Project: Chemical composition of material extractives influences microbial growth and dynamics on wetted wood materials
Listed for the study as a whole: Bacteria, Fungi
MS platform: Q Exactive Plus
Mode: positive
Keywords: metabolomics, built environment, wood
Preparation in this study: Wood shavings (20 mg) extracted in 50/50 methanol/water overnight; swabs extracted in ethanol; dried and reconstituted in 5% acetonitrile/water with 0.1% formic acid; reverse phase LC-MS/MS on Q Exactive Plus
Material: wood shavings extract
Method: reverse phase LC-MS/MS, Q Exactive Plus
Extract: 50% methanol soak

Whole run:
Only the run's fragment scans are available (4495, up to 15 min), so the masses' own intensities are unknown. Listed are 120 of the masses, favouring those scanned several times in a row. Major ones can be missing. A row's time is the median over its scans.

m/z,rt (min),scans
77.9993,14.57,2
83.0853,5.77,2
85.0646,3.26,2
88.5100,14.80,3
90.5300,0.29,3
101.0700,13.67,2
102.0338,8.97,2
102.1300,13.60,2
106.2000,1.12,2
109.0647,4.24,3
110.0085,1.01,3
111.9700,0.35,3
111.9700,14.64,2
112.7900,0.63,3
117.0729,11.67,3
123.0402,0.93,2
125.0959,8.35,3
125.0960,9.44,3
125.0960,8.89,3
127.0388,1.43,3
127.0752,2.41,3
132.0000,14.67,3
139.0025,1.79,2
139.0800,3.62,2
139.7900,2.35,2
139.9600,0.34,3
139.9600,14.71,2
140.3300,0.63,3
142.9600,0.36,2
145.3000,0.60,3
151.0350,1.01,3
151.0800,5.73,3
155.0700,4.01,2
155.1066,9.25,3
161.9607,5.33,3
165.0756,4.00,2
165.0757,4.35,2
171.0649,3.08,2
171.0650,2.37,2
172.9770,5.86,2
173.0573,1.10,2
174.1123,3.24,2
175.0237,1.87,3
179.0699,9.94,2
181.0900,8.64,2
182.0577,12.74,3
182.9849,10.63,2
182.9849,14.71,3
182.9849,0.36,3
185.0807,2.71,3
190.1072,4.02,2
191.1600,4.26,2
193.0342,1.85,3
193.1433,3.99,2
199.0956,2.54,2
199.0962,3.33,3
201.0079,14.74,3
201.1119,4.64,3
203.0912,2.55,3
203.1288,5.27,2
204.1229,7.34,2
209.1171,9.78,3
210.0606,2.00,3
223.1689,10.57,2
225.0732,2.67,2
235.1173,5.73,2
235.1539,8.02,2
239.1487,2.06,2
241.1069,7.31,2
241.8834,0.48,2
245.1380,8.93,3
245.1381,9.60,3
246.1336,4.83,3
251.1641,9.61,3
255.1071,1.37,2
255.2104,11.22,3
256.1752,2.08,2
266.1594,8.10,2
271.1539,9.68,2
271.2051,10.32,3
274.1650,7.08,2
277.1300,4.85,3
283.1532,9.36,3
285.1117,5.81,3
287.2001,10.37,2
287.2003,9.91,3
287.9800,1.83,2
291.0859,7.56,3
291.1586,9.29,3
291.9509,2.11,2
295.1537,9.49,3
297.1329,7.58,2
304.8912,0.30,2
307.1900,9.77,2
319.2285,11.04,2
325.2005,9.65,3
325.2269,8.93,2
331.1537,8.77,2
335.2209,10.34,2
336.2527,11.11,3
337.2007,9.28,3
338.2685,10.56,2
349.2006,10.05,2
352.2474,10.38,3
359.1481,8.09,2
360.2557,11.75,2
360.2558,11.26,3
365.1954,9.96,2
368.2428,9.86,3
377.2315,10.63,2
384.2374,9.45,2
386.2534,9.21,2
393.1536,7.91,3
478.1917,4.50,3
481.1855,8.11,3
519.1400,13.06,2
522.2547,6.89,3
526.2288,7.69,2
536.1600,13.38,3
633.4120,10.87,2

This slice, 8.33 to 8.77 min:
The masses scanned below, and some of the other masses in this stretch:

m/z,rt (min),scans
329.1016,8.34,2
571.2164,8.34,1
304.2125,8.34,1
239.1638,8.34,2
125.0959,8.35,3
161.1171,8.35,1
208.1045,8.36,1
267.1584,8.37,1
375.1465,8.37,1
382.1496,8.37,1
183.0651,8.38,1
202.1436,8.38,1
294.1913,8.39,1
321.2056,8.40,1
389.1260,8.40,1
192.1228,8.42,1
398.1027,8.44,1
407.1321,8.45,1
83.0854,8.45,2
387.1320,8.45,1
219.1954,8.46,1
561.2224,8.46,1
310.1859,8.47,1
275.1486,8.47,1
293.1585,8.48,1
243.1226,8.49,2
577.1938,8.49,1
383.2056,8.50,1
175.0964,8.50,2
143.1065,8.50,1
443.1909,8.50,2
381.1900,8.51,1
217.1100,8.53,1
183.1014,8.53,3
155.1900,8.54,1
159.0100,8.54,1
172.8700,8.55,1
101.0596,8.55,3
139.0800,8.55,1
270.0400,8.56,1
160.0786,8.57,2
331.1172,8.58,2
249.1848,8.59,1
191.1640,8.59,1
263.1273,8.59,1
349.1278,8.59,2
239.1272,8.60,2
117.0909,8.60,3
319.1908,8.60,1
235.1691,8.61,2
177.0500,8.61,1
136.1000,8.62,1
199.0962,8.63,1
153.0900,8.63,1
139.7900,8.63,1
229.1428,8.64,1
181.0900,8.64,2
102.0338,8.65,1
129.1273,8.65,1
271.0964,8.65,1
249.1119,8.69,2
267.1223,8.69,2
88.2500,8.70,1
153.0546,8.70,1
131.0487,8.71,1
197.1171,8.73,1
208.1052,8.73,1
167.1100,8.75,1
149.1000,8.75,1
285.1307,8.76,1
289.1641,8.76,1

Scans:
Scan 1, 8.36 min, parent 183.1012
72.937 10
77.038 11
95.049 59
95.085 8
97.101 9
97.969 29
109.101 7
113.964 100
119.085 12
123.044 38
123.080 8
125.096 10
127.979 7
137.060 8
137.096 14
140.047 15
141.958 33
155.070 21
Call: Best ion formula, uncertain: C10H15O3+. Estimated probability 0.63.
Fragment ions:
  77.038 = C6H5+
  95.049 = C6H7O+ (C4H8O2 lost)
  95.085 = C7H11+ (C3H4O3 lost)
  97.101 = C7H13+ (C3H2O3 lost)
  109.101 = C8H13+ (C2H2O3 lost)
  119.085 = C9H11+ (CH2O2 + H2O lost)
  123.044 = C7H7O2+ (C3H8O lost)
  123.080 = C8H11O+ (C2H4O2 lost)
  125.096 = C8H13O+ (C2H2O2 lost)
  137.060 = C8H9O2+ (C2H6O lost)
  137.096 = C9H13O+ (CH2O2 lost)
  140.047 = C7H8O3+•
  155.070 = C8H11O3+ (C2H4 lost)

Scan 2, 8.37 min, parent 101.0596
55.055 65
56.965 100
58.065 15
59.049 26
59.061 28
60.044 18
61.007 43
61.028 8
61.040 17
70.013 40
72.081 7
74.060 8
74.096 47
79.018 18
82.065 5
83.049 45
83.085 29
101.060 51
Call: The ion is C5H9O2+. May be an in-source fragment. Some main peaks are unassigned, so the spectrum may be mixed.

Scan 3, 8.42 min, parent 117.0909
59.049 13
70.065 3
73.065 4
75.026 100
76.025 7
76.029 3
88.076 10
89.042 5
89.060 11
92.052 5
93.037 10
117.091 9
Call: The ion is C6H13O2+. A better scan would help confirm this. Some main peaks are unassigned, so the spectrum may be mixed.

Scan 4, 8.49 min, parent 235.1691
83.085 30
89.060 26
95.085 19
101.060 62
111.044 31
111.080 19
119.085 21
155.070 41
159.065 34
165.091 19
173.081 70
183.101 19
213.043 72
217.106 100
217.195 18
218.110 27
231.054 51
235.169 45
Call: Best ion formula, uncertain: C15H23O2+. Some main peaks are unassigned, so the spectrum may be mixed.

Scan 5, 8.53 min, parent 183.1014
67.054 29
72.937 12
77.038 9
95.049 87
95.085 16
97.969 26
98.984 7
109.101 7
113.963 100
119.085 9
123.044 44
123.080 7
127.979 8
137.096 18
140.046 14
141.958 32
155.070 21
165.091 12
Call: Likely formula C10H14O3 ([M+H]+, ion C10H15O3+). Estimated probability 0.77.
Fragment ions:
  67.054 = C5H7+
  77.038 = C6H5+
  95.049 = C6H7O+ (C4H8O2 lost)
  95.085 = C7H11+ (C3H4O3 lost)
  109.101 = C8H13+ (C2H2O3 lost)
  119.085 = C9H11+ (CH2O2 + H2O lost)
  123.044 = C7H7O2+ (C3H8O lost)
  123.080 = C8H11O+ (C2H4O2 lost)
  137.096 = C9H13O+ (CH2O2 lost)
  140.046 = C7H8O3+•
  155.070 = C8H11O3+ (C2H4 lost)
  165.091 = C10H13O2+ (H2O lost)

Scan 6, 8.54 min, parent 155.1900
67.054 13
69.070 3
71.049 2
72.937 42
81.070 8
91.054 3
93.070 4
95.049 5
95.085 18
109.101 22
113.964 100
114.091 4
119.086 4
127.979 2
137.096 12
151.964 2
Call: Unknown.

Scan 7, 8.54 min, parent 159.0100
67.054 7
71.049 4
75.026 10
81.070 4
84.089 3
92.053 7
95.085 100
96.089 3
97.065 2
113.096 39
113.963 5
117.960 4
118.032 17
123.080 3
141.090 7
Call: Small ions: 67.054 C5H7+.

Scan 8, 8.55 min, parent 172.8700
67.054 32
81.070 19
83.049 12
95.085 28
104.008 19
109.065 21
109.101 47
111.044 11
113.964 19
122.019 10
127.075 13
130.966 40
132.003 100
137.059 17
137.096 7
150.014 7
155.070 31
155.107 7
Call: Unknown.

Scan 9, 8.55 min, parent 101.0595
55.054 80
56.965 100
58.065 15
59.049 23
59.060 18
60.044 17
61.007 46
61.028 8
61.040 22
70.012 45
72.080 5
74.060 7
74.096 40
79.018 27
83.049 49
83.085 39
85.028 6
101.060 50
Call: Likely formula C5H8O2 ([M+H]+, ion C5H9O2+). Some main peaks are unassigned, so the spectrum may be mixed.

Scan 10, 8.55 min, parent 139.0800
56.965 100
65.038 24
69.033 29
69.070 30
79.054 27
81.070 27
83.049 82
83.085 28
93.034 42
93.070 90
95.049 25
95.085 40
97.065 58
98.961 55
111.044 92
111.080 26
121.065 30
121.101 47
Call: Unassigned.

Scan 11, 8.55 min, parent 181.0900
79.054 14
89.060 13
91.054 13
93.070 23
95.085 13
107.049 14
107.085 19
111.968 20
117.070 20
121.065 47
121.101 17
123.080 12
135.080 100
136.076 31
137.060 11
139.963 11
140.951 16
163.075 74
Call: Small ions: 121.101 C9H13+, 107.085 C8H11+, 89.060 C4H9O2+.

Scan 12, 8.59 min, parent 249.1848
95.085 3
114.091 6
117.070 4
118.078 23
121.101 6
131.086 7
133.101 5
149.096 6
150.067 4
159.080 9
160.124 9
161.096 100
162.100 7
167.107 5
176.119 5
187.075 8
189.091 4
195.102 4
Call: Likely formula C16H24O2 ([M+H]+, ion C16H25O2+). Estimated probability 0.73.
Fragment ions:
  118.078 = C9H10+•
  121.101 = C9H13+
  131.086 = C10H11+
  133.101 = C10H13+
  149.096 = C10H13O+
  161.096 = C11H13O+ (C5H12O lost)
  167.107 = C10H15O2+ (C6H10 lost)

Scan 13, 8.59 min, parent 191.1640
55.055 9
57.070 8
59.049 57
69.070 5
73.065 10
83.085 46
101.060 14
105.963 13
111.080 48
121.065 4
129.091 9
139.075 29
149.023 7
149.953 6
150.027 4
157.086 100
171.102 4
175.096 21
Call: Likely formula C10H22O3 ([M+H]+, ion C10H23O3+). Estimated probability 0.75.
Fragment ions:
  55.055 = C4H7+
  57.070 = C4H9+
  59.049 = C3H7O+
  69.070 = C5H9+
  73.065 = C4H9O+
  83.085 = C6H11+
  101.060 = C5H9O2+
  111.080 = C7H11O+
  129.091 = C7H13O2+

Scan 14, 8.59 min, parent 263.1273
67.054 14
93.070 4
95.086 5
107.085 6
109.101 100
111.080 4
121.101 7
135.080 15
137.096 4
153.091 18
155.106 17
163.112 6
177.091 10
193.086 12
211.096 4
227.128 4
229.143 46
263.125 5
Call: The ion is C15H19O4+. Estimated probability 0.99.
Fragment ions:
  67.054 = C5H7+
  95.086 = C7H11+
  107.085 = C8H11+
  109.101 = C8H13+
  111.080 = C7H11O+
  121.101 = C9H13+
  135.080 = C9H11O+
  153.091 = C9H13O2+
  155.106 = C9H15O2+
  163.112 = C11H15O+
  177.091 = C11H13O2+ (C4H6O2 lost)
  193.086 = C11H13O3+ (C4H6O lost)
  211.096 = C11H15O4+ (C4H4 lost)
  263.125 = precursor

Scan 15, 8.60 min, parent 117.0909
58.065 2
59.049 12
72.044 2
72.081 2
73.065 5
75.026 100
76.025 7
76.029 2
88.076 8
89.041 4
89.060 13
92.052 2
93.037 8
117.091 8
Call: The ion is C6H13O2+. Another ion of the same compound would help confirm this. Some main peaks are unassigned, so the spectrum may be mixed.

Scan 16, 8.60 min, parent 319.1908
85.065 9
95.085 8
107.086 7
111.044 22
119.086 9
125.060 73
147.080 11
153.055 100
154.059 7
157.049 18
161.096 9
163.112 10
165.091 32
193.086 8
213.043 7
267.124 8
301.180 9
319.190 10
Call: Best ion formula, uncertain: C19H27O4+. Estimated probability 0.81.
Fragment ions:
  85.065 = C5H9O+
  95.085 = C7H11+
  107.086 = C8H11+
  111.044 = C6H7O2+
  119.086 = C9H11+
  125.060 = C7H9O2+
  147.080 = C10H11O+
  153.055 = C8H9O3+
  157.049 = C7H9O4+
  161.096 = C11H13O+
  163.112 = C11H15O+
  165.091 = C10H13O2+
  193.086 = C11H13O3+
  301.180 = C19H25O3+ (H2O lost)
  319.190 = precursor

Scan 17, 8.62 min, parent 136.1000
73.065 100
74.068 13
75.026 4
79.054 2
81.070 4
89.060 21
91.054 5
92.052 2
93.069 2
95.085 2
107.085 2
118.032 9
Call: Unassigned.

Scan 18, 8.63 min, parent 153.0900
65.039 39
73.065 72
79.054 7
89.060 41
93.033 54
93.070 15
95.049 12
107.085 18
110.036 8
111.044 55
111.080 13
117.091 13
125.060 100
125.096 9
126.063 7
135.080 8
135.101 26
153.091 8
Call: Likely formula C9H12O2 ([M+H]+, ion C9H13O2+). Estimated probability 0.74.
Fragment ions:
  65.039 = C5H5+ (C4H8O2 lost)
  73.065 = C4H9O+ (C5H4O lost)
  79.054 = C6H7+ (C3H6O2 lost)
  93.033 = C6H5O+ (C3H8O lost)
  93.070 = C7H9+ (C2H4O2 lost)
  95.049 = C6H7O+ (C3H6O lost)
  107.085 = C8H11+ (CH2O2 lost)
  111.044 = C6H7O2+ (C3H6 lost)
  111.080 = C7H11O+ (C2H2O lost)
  125.060 = C7H9O2+ (C2H4 lost)
  125.096 = C8H13O+ (CO lost)
  135.080 = C9H11O+ (H2O lost)
  153.091 = precursor

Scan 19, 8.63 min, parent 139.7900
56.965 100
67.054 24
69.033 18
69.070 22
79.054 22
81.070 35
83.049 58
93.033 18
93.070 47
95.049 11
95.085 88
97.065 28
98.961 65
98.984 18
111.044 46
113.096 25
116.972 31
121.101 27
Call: Unassigned.

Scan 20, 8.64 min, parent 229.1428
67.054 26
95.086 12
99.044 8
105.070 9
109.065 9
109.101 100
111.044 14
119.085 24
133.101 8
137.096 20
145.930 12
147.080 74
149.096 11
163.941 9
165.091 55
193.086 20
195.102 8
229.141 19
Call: Likely formula C12H20O4 ([M+H]+, ion C12H21O4+). Estimated probability 0.94.
Fragment ions:
  67.054 = C5H7+
  95.086 = C7H11+
  99.044 = C5H7O2+
  105.070 = C8H9+
  109.065 = C7H9O+
  109.101 = C8H13+
  111.044 = C6H7O2+
  119.085 = C9H11+
  133.101 = C10H13+
  137.096 = C9H13O+ (C3H8O3 lost)
  147.080 = C10H11O+
  149.096 = C10H13O+
  165.091 = C10H13O2+
  195.102 = C11H15O3+
  229.141 = precursor

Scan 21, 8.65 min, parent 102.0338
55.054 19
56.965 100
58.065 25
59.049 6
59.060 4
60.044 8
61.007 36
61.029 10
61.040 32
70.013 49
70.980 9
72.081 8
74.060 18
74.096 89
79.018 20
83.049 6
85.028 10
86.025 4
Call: Unassigned.

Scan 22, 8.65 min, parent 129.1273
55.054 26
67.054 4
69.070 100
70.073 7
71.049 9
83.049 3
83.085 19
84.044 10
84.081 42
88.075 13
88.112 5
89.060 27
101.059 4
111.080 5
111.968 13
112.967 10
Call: Losses from the precursor: C2H6O to 83.085. Small ions: 88.112 C5H14N+, 84.081 C5H10N+, 83.085 C6H11+, 71.049 C4H7O+, 69.070 C5H9+, 55.054 C4H7+.

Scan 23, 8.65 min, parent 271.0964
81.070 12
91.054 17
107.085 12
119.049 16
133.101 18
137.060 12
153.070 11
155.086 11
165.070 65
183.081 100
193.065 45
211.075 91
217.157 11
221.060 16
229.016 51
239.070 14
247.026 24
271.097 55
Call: The ion is C16H15O4+. Estimated probability 1.00.
Fragment ions:
  81.070 = C6H9+
  91.054 = C7H7+
  107.085 = C8H11+
  119.049 = C8H7O+
  137.060 = C8H9O2+
  153.070 = C12H9+
  155.086 = C12H11+
  165.070 = C13H9+
  183.081 = C13H11O+ (C3H4O3 lost)
  193.065 = C14H9O+ (C2H6O3 lost)
  211.075 = C14H11O2+ (C2H4O2 lost)
  221.060 = C15H9O2+
  239.070 = C15H11O3+ (CH4O lost)
  271.097 = precursor

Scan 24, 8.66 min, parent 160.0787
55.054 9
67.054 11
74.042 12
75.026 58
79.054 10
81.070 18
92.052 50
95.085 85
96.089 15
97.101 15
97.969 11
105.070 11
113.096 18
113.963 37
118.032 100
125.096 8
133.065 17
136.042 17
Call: Ranked ion formulas (unconfirmed): C7H14NOS+ 0.74. If C7H14NOS+: fragment formulas: 118.032 C4H8NOS+, 113.096 C7H13O+, 97.101 C7H13+, 95.085 C7H11+, 92.052 C3H10NS+, 81.070 C6H9+, 79.054 C6H7+, 75.026 C3H7S+, 67.054 C5H7+, 55.054 C4H7+. Losses from the precursor: C3H6 to 118.032.

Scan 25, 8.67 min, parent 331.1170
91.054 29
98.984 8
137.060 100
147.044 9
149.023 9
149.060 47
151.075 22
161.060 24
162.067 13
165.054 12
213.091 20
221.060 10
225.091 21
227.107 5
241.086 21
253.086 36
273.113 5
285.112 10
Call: Likely formula C18H18O6 ([M+H]+, ion C18H19O6+). Estimated probability 0.87.
Fragment ions:
  91.054 = C7H7+
  137.060 = C8H9O2+
  147.044 = C9H7O2+
  149.023 = C8H5O3+
  149.060 = C9H9O2+
  151.075 = C9H11O2+
  161.060 = C10H9O2+
  162.067 = C10H10O2+•
  165.054 = C9H9O3+
  213.091 = C14H13O2+
  221.060 = C15H9O2+
  225.091 = C15H13O2+
  227.107 = C15H15O2+
  241.086 = C15H13O3+ (C3H6O3 lost)
  253.086 = C16H13O3+ (C2H6O3 lost)
  285.112 = C17H17O4+ (CH2O2 lost)

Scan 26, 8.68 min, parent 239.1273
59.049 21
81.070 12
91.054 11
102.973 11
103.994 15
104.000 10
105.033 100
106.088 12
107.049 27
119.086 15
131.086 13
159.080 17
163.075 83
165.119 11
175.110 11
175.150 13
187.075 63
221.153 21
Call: Likely formula C13H18O4 ([M+H]+, ion C13H19O4+). Estimated probability 0.80. Likely class: Benzene and substituted derivatives.
Fragment ions:
  59.049 = C3H7O+
  81.070 = C6H9+
  91.054 = C7H7+
  105.033 = C7H5O+
  107.049 = C7H7O+
  119.086 = C9H11+
  131.086 = C10H11+
  159.080 = C11H11O+
  163.075 = C10H11O2+ (C3H8O2 lost)
  187.075 = C12H11O2+

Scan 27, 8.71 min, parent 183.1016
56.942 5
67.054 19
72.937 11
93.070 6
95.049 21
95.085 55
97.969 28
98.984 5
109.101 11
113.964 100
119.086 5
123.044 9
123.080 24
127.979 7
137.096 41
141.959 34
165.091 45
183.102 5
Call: Likely formula C10H14O3 ([M+H]+, ion C10H15O3+). Estimated probability 0.92.
Fragment ions:
  67.054 = C5H7+
  93.070 = C7H9+ (C3H6O3 lost)
  95.049 = C6H7O+ (C4H8O2 lost)
  95.085 = C7H11+ (C3H4O3 lost)
  109.101 = C8H13+ (C2H2O3 lost)
  119.086 = C9H11+ (CH2O2 + H2O lost)
  123.044 = C7H7O2+ (C3H8O lost)
  123.080 = C8H11O+ (C2H4O2 lost)
  137.096 = C9H13O+ (CH2O2 lost)
  165.091 = C10H13O2+ (H2O lost)
  183.102 = precursor

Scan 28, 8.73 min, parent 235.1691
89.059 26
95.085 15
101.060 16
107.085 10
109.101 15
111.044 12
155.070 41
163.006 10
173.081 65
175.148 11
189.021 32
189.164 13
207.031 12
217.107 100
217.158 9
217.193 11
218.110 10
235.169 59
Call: Likely formula C15H22O2 ([M+H]+, ion C15H23O2+). Some main peaks are unassigned, so the spectrum may be mixed.

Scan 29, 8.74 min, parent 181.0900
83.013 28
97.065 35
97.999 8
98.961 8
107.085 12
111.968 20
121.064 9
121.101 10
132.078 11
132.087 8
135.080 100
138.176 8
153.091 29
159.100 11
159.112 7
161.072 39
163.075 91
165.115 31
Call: Small ions: 121.101 C9H13+, 107.085 C8H11+.

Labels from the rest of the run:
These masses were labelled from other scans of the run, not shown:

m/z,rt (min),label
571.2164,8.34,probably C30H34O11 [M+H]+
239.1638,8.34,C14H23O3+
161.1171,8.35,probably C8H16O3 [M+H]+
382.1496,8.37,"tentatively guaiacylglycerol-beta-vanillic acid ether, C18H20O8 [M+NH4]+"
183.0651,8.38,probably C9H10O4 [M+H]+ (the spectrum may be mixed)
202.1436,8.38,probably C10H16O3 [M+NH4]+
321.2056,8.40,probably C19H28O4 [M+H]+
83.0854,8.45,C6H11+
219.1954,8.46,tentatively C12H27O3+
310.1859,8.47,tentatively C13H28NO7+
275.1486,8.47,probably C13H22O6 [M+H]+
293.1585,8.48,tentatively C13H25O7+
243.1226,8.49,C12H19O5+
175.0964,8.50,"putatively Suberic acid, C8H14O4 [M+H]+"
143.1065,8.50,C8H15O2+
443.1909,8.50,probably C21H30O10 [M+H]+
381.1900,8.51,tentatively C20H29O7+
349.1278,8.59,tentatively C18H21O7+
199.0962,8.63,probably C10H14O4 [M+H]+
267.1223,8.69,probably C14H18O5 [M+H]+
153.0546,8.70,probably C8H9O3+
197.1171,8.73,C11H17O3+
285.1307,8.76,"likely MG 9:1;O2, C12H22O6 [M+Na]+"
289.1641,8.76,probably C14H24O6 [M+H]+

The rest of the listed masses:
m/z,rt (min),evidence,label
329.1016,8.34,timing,probably [M+H-2H2O]+ of the molecule that gives 382.1496 (tentatively guaiacylglycerol-beta-vanillic acid ether)
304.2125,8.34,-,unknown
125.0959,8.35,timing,probably [M+H-2H2O]+ of the molecule that gives 161.1171 (C8H16O3)
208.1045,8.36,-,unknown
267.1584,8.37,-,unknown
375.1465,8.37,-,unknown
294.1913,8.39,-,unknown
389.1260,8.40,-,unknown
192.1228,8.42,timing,probably [M+NH4]+ of the molecule that gives 175.0964 (putatively Suberic acid)
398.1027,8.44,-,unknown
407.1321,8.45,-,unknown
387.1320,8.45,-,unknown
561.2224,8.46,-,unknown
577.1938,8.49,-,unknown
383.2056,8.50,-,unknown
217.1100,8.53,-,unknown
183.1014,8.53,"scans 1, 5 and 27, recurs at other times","probably C10H14O3 [M+H]+ (perhaps background, or a peak's tail)"
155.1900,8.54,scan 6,unknown
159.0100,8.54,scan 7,unknown
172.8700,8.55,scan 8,unknown
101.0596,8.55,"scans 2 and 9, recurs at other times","probably C5H8O2 [M+H]+ (the spectrum may be mixed) (perhaps background, or a peak's tail)"
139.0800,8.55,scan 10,unknown
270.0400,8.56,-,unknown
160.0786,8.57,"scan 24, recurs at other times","unknown (perhaps background, or a peak's tail)"
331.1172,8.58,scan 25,probably C18H18O6 [M+H]+
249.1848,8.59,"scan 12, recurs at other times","probably C16H24O2 [M+H]+ (perhaps background, or a peak's tail)"
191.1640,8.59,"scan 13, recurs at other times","probably C10H22O3 [M+H]+ (perhaps background, or a peak's tail)"
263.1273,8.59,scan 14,C15H19O4+
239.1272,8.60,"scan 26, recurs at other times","probably C13H18O4 [M+H]+ (perhaps background, or a peak's tail)"
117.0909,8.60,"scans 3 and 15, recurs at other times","probably C6H13O2+ (the spectrum may be mixed) (perhaps background, or a peak's tail)"
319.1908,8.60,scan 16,tentatively C19H27O4+
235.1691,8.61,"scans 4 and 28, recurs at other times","probably C15H22O2 [M+H]+ (the spectrum may be mixed) (perhaps background, or a peak's tail)"
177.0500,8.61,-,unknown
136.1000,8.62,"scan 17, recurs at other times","unknown (perhaps background, or a peak's tail)"
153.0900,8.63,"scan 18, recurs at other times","probably C9H12O2 [M+H]+ (perhaps background, or a peak's tail)"
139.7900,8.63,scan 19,unknown
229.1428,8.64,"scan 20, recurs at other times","probably C12H20O4 [M+H]+ (perhaps background, or a peak's tail)"
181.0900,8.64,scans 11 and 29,unknown
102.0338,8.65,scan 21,unknown
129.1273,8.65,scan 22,unknown
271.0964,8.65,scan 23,C16H15O4+
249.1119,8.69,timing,probably [M+H-H2O]+ of the molecule that gives 267.1223 (C14H18O5)
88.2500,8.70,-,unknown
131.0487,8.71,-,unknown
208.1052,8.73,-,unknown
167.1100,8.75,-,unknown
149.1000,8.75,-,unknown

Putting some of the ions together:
- At 8.35 min, 2 masses probably come from one molecule, C8H16O3: 161.1171 [M+H]+ and 125.0959 [M+H-2H2O]+.
- At 8.37 min, 2 masses probably come from one molecule, tentatively guaiacylglycerol-beta-vanillic acid ether (C18H20O8): 382.1496 [M+NH4]+ and 329.1016 [M+H-2H2O]+.
- At 8.50 min, 2 masses probably come from one molecule, putatively Suberic acid (C8H14O4): 175.0964 [M+H]+ and 192.1228 [M+NH4]+.
- At 8.69 min, 2 masses probably come from one molecule, C14H18O5: 267.1223 [M+H]+ and 249.1119 [M+H-H2O]+.